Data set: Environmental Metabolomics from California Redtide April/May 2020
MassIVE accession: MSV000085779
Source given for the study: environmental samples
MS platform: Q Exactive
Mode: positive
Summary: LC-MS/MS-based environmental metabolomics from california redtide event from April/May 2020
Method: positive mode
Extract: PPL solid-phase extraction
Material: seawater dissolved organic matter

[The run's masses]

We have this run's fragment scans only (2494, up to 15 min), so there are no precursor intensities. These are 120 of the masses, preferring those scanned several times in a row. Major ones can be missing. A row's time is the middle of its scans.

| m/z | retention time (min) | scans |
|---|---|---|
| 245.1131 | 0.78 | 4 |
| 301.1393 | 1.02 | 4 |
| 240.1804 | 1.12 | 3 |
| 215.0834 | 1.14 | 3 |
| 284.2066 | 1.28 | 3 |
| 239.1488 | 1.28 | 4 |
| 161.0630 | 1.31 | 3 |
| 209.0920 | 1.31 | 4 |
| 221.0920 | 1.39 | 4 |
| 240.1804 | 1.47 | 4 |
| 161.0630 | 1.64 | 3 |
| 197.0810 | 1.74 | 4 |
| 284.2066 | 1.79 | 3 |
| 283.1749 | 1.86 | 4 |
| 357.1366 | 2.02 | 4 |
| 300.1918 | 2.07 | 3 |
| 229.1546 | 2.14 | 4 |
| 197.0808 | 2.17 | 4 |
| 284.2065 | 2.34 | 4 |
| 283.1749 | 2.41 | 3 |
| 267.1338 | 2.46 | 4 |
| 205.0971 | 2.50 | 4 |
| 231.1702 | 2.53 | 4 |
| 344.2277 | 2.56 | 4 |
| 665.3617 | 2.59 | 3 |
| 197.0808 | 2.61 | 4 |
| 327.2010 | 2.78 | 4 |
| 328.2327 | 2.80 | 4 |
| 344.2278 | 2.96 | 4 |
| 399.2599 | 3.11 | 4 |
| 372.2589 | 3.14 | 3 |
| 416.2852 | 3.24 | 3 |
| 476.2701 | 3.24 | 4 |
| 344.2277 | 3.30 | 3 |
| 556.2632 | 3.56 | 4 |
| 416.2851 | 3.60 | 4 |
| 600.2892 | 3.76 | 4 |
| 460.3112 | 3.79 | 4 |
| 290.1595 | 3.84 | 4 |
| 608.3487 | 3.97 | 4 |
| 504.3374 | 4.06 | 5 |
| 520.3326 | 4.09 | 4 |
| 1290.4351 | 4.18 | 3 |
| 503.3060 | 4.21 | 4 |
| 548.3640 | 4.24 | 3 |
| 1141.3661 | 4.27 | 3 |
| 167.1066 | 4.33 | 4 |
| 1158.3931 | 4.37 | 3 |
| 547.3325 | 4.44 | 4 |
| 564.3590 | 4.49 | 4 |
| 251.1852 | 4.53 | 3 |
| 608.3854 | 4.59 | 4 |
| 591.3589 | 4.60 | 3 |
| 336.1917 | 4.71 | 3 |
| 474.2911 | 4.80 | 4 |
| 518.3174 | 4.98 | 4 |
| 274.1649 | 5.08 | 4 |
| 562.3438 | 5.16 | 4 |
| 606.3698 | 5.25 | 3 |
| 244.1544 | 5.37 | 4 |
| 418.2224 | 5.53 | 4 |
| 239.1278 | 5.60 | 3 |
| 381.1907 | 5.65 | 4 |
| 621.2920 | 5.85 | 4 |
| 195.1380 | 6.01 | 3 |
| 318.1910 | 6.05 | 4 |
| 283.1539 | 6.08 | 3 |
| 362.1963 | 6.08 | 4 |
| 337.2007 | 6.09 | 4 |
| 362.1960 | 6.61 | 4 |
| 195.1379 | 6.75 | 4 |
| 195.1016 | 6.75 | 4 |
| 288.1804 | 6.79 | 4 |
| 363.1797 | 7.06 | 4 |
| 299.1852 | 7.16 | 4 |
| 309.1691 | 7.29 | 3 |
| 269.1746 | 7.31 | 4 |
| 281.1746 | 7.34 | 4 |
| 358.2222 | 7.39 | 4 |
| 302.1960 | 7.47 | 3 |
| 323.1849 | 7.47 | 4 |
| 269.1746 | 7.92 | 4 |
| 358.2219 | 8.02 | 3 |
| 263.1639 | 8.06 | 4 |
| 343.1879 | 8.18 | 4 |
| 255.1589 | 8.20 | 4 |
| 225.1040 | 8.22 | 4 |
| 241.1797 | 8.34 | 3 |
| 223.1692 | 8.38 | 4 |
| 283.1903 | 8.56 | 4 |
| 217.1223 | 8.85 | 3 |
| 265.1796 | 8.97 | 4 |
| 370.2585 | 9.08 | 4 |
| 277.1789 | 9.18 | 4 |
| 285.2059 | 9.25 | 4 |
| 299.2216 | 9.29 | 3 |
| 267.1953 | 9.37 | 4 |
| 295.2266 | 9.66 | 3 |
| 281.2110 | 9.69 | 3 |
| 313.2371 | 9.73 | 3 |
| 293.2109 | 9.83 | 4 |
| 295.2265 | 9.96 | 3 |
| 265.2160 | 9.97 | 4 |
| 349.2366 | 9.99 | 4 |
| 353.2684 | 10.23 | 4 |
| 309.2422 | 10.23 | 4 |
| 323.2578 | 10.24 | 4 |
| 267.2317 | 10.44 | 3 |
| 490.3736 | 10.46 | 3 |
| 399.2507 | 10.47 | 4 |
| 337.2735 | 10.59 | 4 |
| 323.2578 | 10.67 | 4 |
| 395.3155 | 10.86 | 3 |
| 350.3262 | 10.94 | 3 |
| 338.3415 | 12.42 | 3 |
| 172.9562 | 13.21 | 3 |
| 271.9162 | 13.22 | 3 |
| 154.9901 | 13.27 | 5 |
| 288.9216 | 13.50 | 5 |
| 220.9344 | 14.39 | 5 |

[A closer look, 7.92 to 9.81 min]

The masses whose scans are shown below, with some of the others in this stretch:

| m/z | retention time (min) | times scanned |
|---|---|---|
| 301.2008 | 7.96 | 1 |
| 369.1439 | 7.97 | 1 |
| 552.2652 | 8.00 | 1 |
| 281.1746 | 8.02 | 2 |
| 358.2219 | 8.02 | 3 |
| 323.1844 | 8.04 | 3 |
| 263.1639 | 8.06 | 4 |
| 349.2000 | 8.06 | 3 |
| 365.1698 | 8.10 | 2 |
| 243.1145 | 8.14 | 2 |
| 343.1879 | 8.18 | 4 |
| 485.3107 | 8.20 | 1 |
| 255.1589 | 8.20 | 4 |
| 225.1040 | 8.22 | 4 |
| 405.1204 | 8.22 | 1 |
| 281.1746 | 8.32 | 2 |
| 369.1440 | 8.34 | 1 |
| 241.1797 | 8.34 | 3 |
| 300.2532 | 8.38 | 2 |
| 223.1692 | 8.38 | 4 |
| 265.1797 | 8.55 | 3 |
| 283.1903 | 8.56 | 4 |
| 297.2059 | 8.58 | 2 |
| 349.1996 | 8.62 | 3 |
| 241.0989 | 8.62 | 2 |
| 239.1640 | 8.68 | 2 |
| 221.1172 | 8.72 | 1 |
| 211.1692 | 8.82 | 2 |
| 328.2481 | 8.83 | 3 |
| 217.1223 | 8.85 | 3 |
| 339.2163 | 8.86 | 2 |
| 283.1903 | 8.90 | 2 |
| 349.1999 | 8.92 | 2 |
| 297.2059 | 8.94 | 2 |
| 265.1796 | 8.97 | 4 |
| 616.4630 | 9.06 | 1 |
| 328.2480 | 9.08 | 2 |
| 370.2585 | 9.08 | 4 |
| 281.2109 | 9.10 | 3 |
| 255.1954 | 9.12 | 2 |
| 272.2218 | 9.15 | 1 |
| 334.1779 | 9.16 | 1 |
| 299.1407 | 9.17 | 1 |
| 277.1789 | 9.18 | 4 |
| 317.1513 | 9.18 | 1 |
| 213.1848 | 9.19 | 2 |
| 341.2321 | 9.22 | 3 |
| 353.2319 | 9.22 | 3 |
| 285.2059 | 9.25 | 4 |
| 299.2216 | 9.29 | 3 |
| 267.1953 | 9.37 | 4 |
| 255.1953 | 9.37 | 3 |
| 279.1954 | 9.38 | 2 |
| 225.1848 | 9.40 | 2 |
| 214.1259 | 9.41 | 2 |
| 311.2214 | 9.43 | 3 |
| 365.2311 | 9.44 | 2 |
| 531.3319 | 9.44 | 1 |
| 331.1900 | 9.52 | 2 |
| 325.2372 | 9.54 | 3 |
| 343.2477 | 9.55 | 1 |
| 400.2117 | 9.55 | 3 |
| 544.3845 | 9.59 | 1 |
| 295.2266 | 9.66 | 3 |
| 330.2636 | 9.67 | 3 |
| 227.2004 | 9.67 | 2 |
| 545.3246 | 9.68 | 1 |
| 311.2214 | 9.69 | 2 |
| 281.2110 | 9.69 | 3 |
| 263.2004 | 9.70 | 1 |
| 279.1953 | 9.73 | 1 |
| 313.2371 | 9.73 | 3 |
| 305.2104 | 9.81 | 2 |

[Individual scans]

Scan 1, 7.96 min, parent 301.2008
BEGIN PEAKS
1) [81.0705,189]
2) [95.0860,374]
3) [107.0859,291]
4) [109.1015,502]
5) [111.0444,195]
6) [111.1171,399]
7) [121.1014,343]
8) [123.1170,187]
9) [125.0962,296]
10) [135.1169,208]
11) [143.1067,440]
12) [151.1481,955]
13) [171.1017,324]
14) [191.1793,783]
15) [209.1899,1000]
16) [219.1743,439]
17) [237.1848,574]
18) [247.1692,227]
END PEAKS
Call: C16H29O5+; most likely C16H28O5 as [M+H]+. No structure assigned. (p = 0.88).
Assigned peaks: m/z 247.1692 C16H23O2+ loss of 3 H2O; m/z 237.1848 C15H25O2+ loss of CH2O2 + H2O; m/z 219.1743 C15H23O+; m/z 209.1899 C14H25O+ loss of C2H4O4; m/z 191.1793 C14H23+; m/z 171.1017 C9H15O3+; m/z 151.1481 C11H19+; m/z 143.1067 C8H15O2+; m/z 135.1169 C10H15+; m/z 125.0962 C8H13O+; m/z 123.1170 C9H15+; m/z 111.1171 C8H15+; m/z 111.0444 C6H7O2+; m/z 109.1015 C8H13+; m/z 107.0859 C8H11+; m/z 95.0860 C7H11+; m/z 81.0705 C6H9+

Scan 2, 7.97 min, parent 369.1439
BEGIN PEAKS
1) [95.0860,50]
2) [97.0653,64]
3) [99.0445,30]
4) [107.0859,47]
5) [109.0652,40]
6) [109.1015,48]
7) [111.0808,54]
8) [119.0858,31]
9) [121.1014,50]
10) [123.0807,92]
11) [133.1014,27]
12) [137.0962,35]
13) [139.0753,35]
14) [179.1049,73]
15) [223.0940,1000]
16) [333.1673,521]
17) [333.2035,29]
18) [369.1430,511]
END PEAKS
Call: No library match. No formula scored well. Precursor loses HCl to 333.1673. By mass alone: 111.0808 C7H11O+, 97.0653 C6H9O+.

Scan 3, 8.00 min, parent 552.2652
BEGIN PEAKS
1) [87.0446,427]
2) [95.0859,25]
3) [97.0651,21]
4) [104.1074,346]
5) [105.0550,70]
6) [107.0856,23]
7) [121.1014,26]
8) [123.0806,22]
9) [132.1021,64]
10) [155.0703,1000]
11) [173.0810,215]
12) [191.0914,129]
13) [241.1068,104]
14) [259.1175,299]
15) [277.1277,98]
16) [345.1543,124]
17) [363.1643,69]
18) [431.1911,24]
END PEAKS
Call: The ion is C24H42NO13+. (p = 1.00). Likely class: Carboxylic acids and derivatives.
Assigned peaks: m/z 345.1543 C16H25O8+; m/z 259.1175 C12H19O6+; m/z 241.1068 C12H17O5+; m/z 191.0914 C8H15O5+; m/z 173.0810 C8H13O4+; m/z 155.0703 C8H11O3+; m/z 105.0550 C4H9O3+; m/z 87.0446 C4H7O2+

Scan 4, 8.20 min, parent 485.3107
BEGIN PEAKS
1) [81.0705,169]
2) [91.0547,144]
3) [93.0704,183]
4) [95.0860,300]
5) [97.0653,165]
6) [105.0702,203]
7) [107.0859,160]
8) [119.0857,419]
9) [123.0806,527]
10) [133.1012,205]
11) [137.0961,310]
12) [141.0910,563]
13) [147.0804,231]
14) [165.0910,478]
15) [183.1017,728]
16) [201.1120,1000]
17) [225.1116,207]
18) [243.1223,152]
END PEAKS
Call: C26H45O8+; most likely C26H44O8 as [M+H]+. No structure assigned. (p = 0.94).
Assigned peaks: m/z 201.1120 C10H17O4+; m/z 183.1017 C10H15O3+; m/z 165.0910 C10H13O2+; m/z 147.0804 C10H11O+; m/z 141.0910 C8H13O2+; m/z 119.0857 C9H11+; m/z 107.0859 C8H11+; m/z 105.0702 C8H9+; m/z 97.0653 C6H9O+; m/z 95.0860 C7H11+; m/z 93.0704 C7H9+; m/z 91.0547 C7H7+; m/z 81.0705 C6H9+

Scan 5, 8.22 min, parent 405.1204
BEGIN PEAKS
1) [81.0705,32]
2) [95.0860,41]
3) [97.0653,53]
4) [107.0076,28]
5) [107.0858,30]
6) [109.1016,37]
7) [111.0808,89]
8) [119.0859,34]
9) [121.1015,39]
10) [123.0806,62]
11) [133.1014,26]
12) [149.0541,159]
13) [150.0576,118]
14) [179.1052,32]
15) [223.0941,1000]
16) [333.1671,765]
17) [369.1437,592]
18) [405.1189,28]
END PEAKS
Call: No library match. No formula scored well. Precursor loses HCl to 369.1437. By mass alone: 111.0808 C7H11O+, 97.0653 C6H9O+.

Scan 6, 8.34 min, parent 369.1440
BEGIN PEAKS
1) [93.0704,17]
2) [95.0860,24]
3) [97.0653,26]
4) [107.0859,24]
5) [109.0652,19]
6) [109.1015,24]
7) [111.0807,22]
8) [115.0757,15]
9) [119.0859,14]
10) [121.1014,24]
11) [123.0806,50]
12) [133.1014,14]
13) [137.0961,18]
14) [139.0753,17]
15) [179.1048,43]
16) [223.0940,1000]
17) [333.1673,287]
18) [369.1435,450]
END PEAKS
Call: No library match. No formula scored well. Precursor loses HCl to 333.1673.

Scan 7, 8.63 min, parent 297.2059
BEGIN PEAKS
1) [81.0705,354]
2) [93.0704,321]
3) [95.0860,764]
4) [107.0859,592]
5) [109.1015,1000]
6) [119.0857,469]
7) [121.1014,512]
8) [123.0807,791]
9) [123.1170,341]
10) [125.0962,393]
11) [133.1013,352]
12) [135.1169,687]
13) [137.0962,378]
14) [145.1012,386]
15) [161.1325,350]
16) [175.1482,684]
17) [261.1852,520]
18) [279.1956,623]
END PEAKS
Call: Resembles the [M+H-H2O]+ spectrum of Dihydroartemisinin (CC1CCC2C(C)C(O)OC3OC4(C)CCC1C32OO4, m/z 267.1591); the precursor differs by +C2H6. That gives C17H29O4+. Treat the relationship as a lead only.
Assigned peaks: m/z 279.1956 C17H27O3+ loss of H2O; m/z 261.1852 C17H25O2+ loss of 2 H2O; m/z 175.1482 C13H19+; m/z 161.1325 C12H17+; m/z 145.1012 C11H13+; m/z 135.1169 C10H15+; m/z 125.0962 C8H13O+; m/z 123.1170 C9H15+; m/z 119.0857 C9H11+; m/z 109.1015 C8H13+; m/z 107.0859 C8H11+; m/z 95.0860 C7H11+; m/z 93.0704 C7H9+; m/z 81.0705 C6H9+

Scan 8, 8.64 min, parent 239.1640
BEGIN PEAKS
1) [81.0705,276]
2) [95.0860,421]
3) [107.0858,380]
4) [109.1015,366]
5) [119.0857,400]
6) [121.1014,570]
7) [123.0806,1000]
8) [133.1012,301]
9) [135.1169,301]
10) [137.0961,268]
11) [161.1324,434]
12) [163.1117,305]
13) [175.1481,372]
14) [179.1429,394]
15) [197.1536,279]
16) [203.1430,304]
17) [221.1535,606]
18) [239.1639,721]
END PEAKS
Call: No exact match. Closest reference: 5-hydroxyculmorin, CC1(C)C(O)CCC2(C)C3C(O)CC2(C)C(O)C31 ([M+H-H2O]+ 237.1849), shifted by +1.9793 (+O -CH2). That gives C14H23O3+. The link is tentative.
Assigned peaks: m/z 239.1639 C14H23O3+ (precursor); m/z 221.1535 C14H21O2+ loss of H2O; m/z 203.1430 C14H19O+ loss of 2 H2O; m/z 179.1429 C12H19O+ loss of C2H4O2; m/z 175.1481 C13H19+ loss of CH2O2 + H2O; m/z 163.1117 C11H15O+ loss of C3H8O2; m/z 161.1324 C12H17+ loss of C2H6O3; m/z 135.1169 C10H15+; m/z 119.0857 C9H11+; m/z 109.1015 C8H13+; m/z 107.0858 C8H11+; m/z 95.0860 C7H11+; m/z 81.0705 C6H9+

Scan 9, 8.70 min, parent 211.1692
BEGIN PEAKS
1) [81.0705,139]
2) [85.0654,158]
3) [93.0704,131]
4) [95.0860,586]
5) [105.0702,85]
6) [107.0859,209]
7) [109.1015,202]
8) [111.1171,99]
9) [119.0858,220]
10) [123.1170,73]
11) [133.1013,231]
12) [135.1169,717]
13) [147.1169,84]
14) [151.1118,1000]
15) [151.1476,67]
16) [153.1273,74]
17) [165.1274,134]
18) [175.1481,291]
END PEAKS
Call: C13H23O2+; most likely C13H22O2 as [M+H]+. No structure assigned. (p = 0.79).
Assigned peaks: m/z 175.1481 C13H19+ loss of 2 H2O; m/z 165.1274 C11H17O+ loss of C2H6O; m/z 153.1273 C10H17O+ loss of C3H6O; m/z 151.1476 C11H19+ loss of C2H4O2; m/z 151.1118 C10H15O+ loss of C3H8O; m/z 147.1169 C11H15+; m/z 135.1169 C10H15+ loss of C3H8O2; m/z 123.1170 C9H15+ loss of C4H8O2; m/z 111.1171 C8H15+; m/z 109.1015 C8H13+; m/z 107.0859 C8H11+; m/z 105.0702 C8H9+; m/z 95.0860 C7H11+; m/z 93.0704 C7H9+; m/z 85.0654 C5H9O+; m/z 81.0705 C6H9+

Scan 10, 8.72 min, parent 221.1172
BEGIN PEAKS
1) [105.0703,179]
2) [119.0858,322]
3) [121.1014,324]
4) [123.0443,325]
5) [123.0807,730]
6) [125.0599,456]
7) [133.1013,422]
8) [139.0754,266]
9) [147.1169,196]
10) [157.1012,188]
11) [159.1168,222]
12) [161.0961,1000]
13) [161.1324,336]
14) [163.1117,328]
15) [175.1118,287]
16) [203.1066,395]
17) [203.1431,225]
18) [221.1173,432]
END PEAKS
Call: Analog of Eremofortin B (C=C(C)C1CC2(C)C(=CC1=O)C1OC1C(O)C2C); mass difference -28.0313, -C2H4. So [M+H]+ of C13H16O3. The link is tentative.
Assigned peaks: m/z 221.1173 C13H17O3+ (precursor); m/z 175.1118 C12H15O+ loss of CH2O2; m/z 163.1117 C11H15O+ loss of C2H2O2; m/z 161.0961 C11H13O+ loss of C2H4O2; m/z 159.1168 C12H15+ loss of CH2O3; m/z 157.1012 C12H13+ loss of CH2O2 + H2O; m/z 147.1169 C11H15+ loss of C2H2O3; m/z 139.0754 C8H11O2+ loss of C5H6O; m/z 123.0443 C7H7O2+ loss of C6H10O; m/z 119.0858 C9H11+; m/z 105.0703 C8H9+

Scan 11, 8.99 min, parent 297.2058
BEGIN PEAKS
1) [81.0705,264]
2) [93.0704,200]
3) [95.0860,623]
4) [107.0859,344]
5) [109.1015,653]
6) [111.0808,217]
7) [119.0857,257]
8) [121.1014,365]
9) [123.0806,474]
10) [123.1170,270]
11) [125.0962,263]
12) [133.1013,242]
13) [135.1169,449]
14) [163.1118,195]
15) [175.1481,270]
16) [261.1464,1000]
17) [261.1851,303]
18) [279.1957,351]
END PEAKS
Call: The ion is C17H29O4+. (p = 0.97).
Assigned peaks: m/z 279.1957 C17H27O3+ loss of H2O; m/z 261.1851 C17H25O2+ loss of 2 H2O; m/z 175.1481 C13H19+; m/z 163.1118 C11H15O+; m/z 135.1169 C10H15+; m/z 125.0962 C8H13O+; m/z 123.1170 C9H15+; m/z 119.0857 C9H11+; m/z 111.0808 C7H11O+; m/z 109.1015 C8H13+; m/z 107.0859 C8H11+; m/z 95.0860 C7H11+; m/z 93.0704 C7H9+; m/z 81.0705 C6H9+

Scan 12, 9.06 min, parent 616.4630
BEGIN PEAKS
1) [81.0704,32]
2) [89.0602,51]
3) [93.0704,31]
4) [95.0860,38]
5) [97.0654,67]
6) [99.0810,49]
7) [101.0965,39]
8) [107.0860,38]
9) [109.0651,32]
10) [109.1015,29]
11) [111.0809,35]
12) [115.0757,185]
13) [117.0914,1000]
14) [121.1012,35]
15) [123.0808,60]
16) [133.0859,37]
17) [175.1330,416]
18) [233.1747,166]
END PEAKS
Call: [M+NH4]+ of C30H62O11: PPG (10), CC(O)COC(C)COC(C)COC(C)COC(C)COC(C)COC(C)COC(C)COC(C)COC(C)CO, or an isomer much like it. (p = 0.92). Likely class: Organooxygen compounds.
Candidates for C30H62O11 [M+NH4]+, with the chance of each: PPG (10), CC(O)COC(C)COC(C)COC(C)COC(C)COC(C)COC(C)COC(C)COC(C)COC(C)CO, p=46%; CC(O)COC(C)COC(C)COC(C)COC(C)COCC(C)OCC(C)OCC(C)OCC(C)OCC(C)O, p=10%; none of these, p=44%
Assigned peaks: m/z 233.1747 C12H25O4+; m/z 175.1330 C9H19O3+; m/z 117.0914 C6H13O2+; m/z 115.0757 C6H11O2+; m/z 99.0810 C6H11O+; m/z 97.0654 C6H9O+; m/z 89.0602 C4H9O2+

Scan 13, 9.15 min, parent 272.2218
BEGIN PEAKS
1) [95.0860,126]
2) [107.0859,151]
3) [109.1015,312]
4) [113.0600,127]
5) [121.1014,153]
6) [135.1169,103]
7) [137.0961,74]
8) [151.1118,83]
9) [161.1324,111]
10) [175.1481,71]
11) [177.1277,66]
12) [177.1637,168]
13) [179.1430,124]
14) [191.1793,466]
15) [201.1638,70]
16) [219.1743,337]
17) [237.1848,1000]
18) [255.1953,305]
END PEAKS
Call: C15H30NO3+; most likely C15H26O3 as [M+NH4]+. No structure assigned. (p = 0.99).
Assigned peaks: m/z 255.1953 C15H27O3+ loss of NH3; m/z 237.1848 C15H25O2+ loss of H2O + NH3; m/z 219.1743 C15H23O+ loss of 2 H2O + NH3; m/z 201.1638 C15H21+; m/z 191.1793 C14H23+; m/z 179.1430 C12H19O+; m/z 177.1637 C13H21+; m/z 177.1277 C12H17O+; m/z 175.1481 C13H19+; m/z 161.1324 C12H17+; m/z 135.1169 C10H15+; m/z 113.0600 C6H9O2+; m/z 109.1015 C8H13+; m/z 107.0859 C8H11+; m/z 95.0860 C7H11+

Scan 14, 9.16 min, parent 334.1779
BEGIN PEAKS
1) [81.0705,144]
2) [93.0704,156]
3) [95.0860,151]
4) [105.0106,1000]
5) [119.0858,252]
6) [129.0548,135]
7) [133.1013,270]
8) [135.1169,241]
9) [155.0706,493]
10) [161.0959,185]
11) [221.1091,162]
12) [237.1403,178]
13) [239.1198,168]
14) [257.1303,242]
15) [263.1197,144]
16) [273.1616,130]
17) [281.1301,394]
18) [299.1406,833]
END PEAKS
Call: Reads as calcium adduct ion (CaC13H30N2O5+). (p = 0.54)

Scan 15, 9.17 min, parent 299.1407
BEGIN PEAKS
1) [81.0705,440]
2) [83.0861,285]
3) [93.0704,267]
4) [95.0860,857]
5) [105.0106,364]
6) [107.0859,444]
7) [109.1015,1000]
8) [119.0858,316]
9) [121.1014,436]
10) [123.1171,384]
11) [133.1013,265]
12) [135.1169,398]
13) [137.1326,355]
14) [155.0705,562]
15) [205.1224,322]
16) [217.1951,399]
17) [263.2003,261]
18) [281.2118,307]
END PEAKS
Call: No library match. Candidate ion formulas, none certain: C15H24O4P+ 0.48. By mass alone: 155.0705 C8H11O3+, 137.1326 C10H17+, 135.1169 C10H15+, 123.1171 C9H15+, 119.0858 C9H11+, 109.1015 C8H13+, 107.0859 C8H11+, 95.0860 C7H11+, 93.0704 C7H9+, 83.0861 C6H11+, 81.0705 C6H9+.

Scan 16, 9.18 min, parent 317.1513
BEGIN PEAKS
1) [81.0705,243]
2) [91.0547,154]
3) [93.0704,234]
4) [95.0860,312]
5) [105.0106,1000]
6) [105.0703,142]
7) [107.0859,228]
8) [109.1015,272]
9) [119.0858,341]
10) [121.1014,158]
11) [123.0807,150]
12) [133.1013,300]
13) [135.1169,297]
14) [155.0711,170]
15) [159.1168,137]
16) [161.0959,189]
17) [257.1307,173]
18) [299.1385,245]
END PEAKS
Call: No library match. Candidate ion formulas, none certain: C15H26O5P+ 0.38. Precursor loses C2H4O2 to 257.1307. By mass alone: 159.1168 C12H15+, 155.0711 C8H11O3+, 135.1169 C10H15+, 119.0858 C9H11+, 109.1015 C8H13+, 107.0859 C8H11+, 105.0703 C8H9+, 95.0860 C7H11+, 93.0704 C7H9+, 91.0547 C7H7+, 81.0705 C6H9+. Often a marker: 91.0547 (benzyl or tropylium); isomers are possible.

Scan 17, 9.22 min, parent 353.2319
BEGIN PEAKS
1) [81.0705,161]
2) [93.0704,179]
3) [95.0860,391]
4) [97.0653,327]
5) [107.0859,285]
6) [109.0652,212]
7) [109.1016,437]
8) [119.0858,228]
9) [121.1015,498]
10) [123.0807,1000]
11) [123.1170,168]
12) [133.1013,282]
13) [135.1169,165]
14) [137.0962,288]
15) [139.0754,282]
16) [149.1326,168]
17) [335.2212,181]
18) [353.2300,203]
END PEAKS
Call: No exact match. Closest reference: FA 18:2;O3 ([M+H-H2O]+ 311.2217), shifted by +42.0106 (+C2H2O). Ion formula C20H33O5+. The scaffold is a hypothesis.
Assigned peaks: m/z 353.2300 C20H33O5+ (precursor); m/z 149.1326 C11H17+; m/z 139.0754 C8H11O2+; m/z 135.1169 C10H15+; m/z 123.1170 C9H15+; m/z 119.0858 C9H11+; m/z 109.1016 C8H13+; m/z 109.0652 C7H9O+; m/z 107.0859 C8H11+; m/z 97.0653 C6H9O+; m/z 95.0860 C7H11+; m/z 93.0704 C7H9+; m/z 81.0705 C6H9+

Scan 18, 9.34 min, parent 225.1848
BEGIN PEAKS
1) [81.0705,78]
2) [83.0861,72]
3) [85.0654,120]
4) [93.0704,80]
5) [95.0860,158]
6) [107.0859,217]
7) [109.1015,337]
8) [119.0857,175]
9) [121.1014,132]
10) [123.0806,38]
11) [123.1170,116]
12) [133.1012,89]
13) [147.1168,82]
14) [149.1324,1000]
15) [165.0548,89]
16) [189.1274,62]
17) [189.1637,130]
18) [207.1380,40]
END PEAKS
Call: C14H25O2+; most likely C14H24O2 as [M+H]+. No structure assigned. (p = 0.74).
Assigned peaks: m/z 189.1637 C14H21+ loss of 2 H2O; m/z 149.1324 C11H17+ loss of C3H8O2; m/z 147.1168 C11H15+; m/z 123.1170 C9H15+; m/z 119.0857 C9H11+; m/z 109.1015 C8H13+; m/z 107.0859 C8H11+; m/z 95.0860 C7H11+; m/z 93.0704 C7H9+; m/z 85.0654 C5H9O+; m/z 83.0861 C6H11+; m/z 81.0705 C6H9+

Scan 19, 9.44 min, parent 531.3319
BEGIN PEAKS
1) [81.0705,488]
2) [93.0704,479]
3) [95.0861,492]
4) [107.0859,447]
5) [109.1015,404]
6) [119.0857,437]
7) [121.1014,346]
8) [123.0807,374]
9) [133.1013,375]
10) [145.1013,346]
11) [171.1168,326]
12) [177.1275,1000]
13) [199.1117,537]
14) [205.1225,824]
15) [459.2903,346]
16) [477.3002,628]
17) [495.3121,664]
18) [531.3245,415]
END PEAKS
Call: The ion is C31H47O7+. (p = 0.99).
Assigned peaks: m/z 495.3121 C31H43O5+ loss of 2 H2O; m/z 477.3002 C31H41O4+ loss of 3 H2O; m/z 459.2903 C31H39O3+; m/z 205.1225 C13H17O2+; m/z 199.1117 C14H15O+; m/z 177.1275 C12H17O+; m/z 171.1168 C13H15+; m/z 145.1013 C11H13+; m/z 119.0857 C9H11+; m/z 109.1015 C8H13+; m/z 107.0859 C8H11+; m/z 95.0861 C7H11+; m/z 93.0704 C7H9+; m/z 81.0705 C6H9+

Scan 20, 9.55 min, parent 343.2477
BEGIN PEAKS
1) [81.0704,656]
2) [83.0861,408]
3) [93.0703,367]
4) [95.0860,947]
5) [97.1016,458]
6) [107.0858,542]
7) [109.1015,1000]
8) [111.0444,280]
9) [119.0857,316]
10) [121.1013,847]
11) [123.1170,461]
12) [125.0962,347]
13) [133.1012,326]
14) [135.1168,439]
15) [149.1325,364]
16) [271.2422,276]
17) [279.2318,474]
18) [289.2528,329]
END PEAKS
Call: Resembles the [M+H]+ spectrum of FA 18:2;O (m/z 297.2424); the precursor differs by +CH2O2. Formula C19H34O5, [M+H]+. The link is tentative.
Assigned peaks: m/z 279.2318 C18H31O2+ loss of CH2O2 + H2O; m/z 149.1325 C11H17+; m/z 135.1168 C10H15+; m/z 125.0962 C8H13O+; m/z 123.1170 C9H15+; m/z 119.0857 C9H11+; m/z 109.1015 C8H13+; m/z 107.0858 C8H11+; m/z 97.1016 C7H13+; m/z 95.0860 C7H11+; m/z 93.0703 C7H9+; m/z 83.0861 C6H11+; m/z 81.0704 C6H9+

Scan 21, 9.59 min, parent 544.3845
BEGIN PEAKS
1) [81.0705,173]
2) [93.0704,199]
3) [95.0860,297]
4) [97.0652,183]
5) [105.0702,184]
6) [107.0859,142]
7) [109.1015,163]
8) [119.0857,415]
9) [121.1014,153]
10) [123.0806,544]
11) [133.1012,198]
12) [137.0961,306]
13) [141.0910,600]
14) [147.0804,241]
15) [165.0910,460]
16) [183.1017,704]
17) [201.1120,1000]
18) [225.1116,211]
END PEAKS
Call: C29H54NO8+; most likely C29H50O8 as [M+NH4]+. No structure assigned. (p = 0.91).
Assigned peaks: m/z 201.1120 C10H17O4+; m/z 183.1017 C10H15O3+; m/z 165.0910 C10H13O2+; m/z 147.0804 C10H11O+; m/z 141.0910 C8H13O2+; m/z 119.0857 C9H11+; m/z 109.1015 C8H13+; m/z 107.0859 C8H11+; m/z 105.0702 C8H9+; m/z 97.0652 C6H9O+; m/z 95.0860 C7H11+; m/z 93.0704 C7H9+; m/z 81.0705 C6H9+

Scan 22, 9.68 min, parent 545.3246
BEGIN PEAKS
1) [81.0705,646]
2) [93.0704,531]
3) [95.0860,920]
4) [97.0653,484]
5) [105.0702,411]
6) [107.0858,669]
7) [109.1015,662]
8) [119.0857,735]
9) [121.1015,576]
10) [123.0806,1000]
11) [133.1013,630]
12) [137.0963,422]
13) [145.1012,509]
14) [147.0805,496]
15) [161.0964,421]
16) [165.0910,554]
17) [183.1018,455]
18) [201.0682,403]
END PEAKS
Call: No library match. Candidate ion formulas, none certain: C35H45O5+ 0.08. By mass alone: 147.0805 C10H11O+, 145.1012 C11H13+, 119.0857 C9H11+, 109.1015 C8H13+, 107.0858 C8H11+, 105.0702 C8H9+, 97.0653 C6H9O+, 95.0860 C7H11+, 93.0704 C7H9+, 81.0705 C6H9+.

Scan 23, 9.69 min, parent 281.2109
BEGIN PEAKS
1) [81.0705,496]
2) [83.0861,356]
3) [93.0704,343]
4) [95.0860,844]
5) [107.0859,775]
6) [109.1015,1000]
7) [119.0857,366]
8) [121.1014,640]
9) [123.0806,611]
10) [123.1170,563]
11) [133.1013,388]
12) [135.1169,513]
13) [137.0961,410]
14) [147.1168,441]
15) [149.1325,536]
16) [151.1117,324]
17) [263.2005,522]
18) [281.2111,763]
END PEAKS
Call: The ion is C17H29O3+. (p = 0.99).
Assigned peaks: m/z 281.2111 C17H29O3+ (precursor); m/z 263.2005 C17H27O2+ loss of H2O; m/z 151.1117 C10H15O+; m/z 149.1325 C11H17+; m/z 147.1168 C11H15+; m/z 135.1169 C10H15+; m/z 123.1170 C9H15+; m/z 119.0857 C9H11+; m/z 109.1015 C8H13+; m/z 107.0859 C8H11+; m/z 95.0860 C7H11+; m/z 93.0704 C7H9+; m/z 83.0861 C6H11+; m/z 81.0705 C6H9+

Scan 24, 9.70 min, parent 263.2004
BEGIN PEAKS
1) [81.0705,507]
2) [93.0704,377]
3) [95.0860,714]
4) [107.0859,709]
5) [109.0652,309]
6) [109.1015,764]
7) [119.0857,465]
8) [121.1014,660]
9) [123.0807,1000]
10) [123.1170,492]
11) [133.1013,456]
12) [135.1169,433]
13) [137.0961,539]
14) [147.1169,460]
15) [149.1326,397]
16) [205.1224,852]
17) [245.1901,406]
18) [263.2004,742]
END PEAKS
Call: The ion is C17H27O2+. Possibly formed in the source. (p = 0.99).
Assigned peaks: m/z 263.2004 C17H27O2+ (precursor); m/z 245.1901 C17H25O+ loss of H2O; m/z 205.1224 C13H17O2+ loss of C4H10; m/z 149.1326 C11H17+; m/z 147.1169 C11H15+; m/z 135.1169 C10H15+; m/z 123.1170 C9H15+; m/z 119.0857 C9H11+; m/z 109.1015 C8H13+; m/z 109.0652 C7H9O+; m/z 107.0859 C8H11+; m/z 95.0860 C7H11+; m/z 93.0704 C7H9+; m/z 81.0705 C6H9+

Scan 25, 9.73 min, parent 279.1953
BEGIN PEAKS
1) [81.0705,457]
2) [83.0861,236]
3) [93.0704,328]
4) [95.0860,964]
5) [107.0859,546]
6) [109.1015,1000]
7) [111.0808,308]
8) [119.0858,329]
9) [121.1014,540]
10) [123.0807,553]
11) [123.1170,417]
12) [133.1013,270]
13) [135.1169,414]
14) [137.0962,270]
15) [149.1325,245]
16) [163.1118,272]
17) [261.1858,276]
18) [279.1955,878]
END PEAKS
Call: The ion is C17H27O3+. (p = 1.00).
Assigned peaks: m/z 279.1955 C17H27O3+ (precursor); m/z 261.1858 C17H25O2+ loss of H2O; m/z 163.1118 C11H15O+; m/z 149.1325 C11H17+; m/z 135.1169 C10H15+; m/z 123.1170 C9H15+; m/z 119.0858 C9H11+; m/z 111.0808 C7H11O+; m/z 109.1015 C8H13+; m/z 107.0859 C8H11+; m/z 95.0860 C7H11+; m/z 93.0704 C7H9+; m/z 83.0861 C6H11+; m/z 81.0705 C6H9+

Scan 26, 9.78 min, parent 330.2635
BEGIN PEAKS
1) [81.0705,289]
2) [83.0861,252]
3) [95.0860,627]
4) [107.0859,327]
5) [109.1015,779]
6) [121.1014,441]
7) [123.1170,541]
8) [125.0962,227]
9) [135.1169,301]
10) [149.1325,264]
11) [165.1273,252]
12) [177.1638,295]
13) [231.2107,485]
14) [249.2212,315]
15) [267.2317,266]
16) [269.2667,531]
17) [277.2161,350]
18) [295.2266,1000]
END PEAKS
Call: The ion is C18H36NO4+. (p = 1.00).
Assigned peaks: m/z 295.2266 C18H31O3+ loss of H2O + NH3; m/z 277.2161 C18H29O2+ loss of 2 H2O + NH3; m/z 267.2317 C17H31O2+ loss of CH5NO2; m/z 249.2212 C17H29O+; m/z 231.2107 C17H27+; m/z 177.1638 C13H21+; m/z 165.1273 C11H17O+; m/z 149.1325 C11H17+; m/z 135.1169 C10H15+; m/z 125.0962 C8H13O+; m/z 123.1170 C9H15+; m/z 109.1015 C8H13+; m/z 107.0859 C8H11+; m/z 95.0860 C7H11+; m/z 83.0861 C6H11+; m/z 81.0705 C6H9+

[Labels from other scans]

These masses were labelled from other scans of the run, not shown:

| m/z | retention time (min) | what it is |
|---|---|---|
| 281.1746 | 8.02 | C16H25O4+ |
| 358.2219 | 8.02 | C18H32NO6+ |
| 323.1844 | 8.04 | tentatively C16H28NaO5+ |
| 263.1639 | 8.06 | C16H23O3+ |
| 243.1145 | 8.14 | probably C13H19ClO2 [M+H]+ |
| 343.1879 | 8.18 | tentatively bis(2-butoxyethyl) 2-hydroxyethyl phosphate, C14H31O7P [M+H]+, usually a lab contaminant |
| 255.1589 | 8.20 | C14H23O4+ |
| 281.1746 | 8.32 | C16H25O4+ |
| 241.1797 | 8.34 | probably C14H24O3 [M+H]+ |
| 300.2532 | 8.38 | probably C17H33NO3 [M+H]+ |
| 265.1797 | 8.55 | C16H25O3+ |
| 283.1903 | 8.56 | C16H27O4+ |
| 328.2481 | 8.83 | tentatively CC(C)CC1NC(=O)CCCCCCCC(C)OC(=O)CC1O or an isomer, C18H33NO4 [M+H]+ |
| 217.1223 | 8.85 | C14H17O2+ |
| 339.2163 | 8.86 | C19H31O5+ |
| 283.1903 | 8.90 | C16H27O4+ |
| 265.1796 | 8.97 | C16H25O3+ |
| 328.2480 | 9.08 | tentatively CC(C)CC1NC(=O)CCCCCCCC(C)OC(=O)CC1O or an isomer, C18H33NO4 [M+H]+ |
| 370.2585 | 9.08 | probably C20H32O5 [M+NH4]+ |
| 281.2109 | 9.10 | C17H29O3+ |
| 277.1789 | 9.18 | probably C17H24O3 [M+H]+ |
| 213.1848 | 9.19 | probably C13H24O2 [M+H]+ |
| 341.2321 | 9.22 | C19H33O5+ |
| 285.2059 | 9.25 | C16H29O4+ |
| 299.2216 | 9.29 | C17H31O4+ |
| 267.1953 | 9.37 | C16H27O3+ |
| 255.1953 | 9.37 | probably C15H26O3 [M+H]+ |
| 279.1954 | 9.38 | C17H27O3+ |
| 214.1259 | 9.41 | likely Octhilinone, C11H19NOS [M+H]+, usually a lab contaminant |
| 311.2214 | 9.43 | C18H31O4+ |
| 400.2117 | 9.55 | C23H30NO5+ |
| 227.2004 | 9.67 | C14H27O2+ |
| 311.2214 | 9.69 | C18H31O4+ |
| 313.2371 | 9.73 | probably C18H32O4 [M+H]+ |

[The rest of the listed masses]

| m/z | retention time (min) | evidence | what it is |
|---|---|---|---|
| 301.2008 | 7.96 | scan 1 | probably C16H28O5 [M+H]+ |
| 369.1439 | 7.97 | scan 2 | unlabelled |
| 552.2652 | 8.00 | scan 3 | C24H42NO13+ |
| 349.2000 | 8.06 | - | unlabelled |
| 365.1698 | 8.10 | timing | probably [M+Na]+ of the molecule that gives 343.1879 (tentatively bis(2-butoxyethyl) 2-hydroxyethyl phosphate), usually a lab contaminant |
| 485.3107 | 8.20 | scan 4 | probably C26H44O8 [M+H]+ |
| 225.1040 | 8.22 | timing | probably [M+H-H2O]+ of the molecule that gives 243.1145 (C13H19ClO2) |
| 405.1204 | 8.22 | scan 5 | unlabelled |
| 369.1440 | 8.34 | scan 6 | unlabelled |
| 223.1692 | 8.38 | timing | probably [M+H-H2O]+ of the molecule that gives 241.1797 (C14H24O3) |
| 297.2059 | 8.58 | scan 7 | C17H29O4+ |
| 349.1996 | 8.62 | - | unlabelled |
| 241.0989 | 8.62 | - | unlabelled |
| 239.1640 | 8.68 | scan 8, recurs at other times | C14H23O3+ (perhaps background, or a peak's tail) |
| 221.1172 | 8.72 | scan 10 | probably C13H16O3 [M+H]+ |
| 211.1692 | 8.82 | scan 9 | probably C13H22O2 [M+H]+ |
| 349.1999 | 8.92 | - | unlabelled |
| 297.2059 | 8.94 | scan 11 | C17H29O4+ |
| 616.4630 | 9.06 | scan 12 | PPG (10) or an isomer, C30H62O11 [M+NH4]+, usually a lab contaminant |
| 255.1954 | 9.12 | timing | probably [M+H]+ of the molecule that gives 272.2218 (C15H26O3) |
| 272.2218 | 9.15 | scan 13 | probably C15H26O3 [M+NH4]+ |
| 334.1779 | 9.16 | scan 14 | probably a calcium adduct ion |
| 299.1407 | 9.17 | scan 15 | unlabelled |
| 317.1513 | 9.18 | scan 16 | unlabelled |
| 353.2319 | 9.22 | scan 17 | C20H33O5+ |
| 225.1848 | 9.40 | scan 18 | probably C14H24O2 [M+H]+ |
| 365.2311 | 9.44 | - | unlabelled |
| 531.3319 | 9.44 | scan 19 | C31H47O7+ |
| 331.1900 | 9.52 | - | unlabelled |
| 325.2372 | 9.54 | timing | probably [M+H-H2O]+ of the molecule that gives 343.2477 (C19H34O5) |
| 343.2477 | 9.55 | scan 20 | probably C19H34O5 [M+H]+ |
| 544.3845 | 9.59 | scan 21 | probably C29H50O8 [M+NH4]+ |
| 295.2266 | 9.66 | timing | probably [M+H-H2O]+ of the molecule that gives 313.2371 (C18H32O4) |
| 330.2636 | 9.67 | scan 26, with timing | probably [M+NH4]+ of the molecule that gives 313.2371 (C18H32O4) |
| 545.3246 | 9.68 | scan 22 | unlabelled |
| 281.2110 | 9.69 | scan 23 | C17H29O3+ |
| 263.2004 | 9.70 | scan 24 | C17H27O2+ |
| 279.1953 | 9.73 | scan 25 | C17H27O3+ |
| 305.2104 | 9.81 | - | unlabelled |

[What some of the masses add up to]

- At 8.14 min, 2 masses probably come from one molecule, C13H19ClO2: 243.1145 [M+H]+ and 225.1040 [M+H-H2O]+.
- At 8.18 min, 2 masses probably come from one molecule, tentatively bis(2-butoxyethyl) 2-hydroxyethyl phosphate (C14H31O7P), usually a lab contaminant: 343.1879 [M+H]+ and 365.1698 [M+Na]+.
- At 8.34 min, 2 masses probably come from one molecule, C14H24O3: 241.1797 [M+H]+ and 223.1692 [M+H-H2O]+.
- At 9.15 min, 2 masses probably come from one molecule, C15H26O3: 272.2218 [M+NH4]+ and 255.1954 [M+H]+.
- At 9.55 min, 2 masses probably come from one molecule, C19H34O5: 343.2477 [M+H]+ and 325.2372 [M+H-H2O]+.
- At 9.73 min, 3 masses probably come from one molecule, C18H32O4: 313.2371 [M+H]+, 330.2636 [M+NH4]+ and 295.2266 [M+H-H2O]+.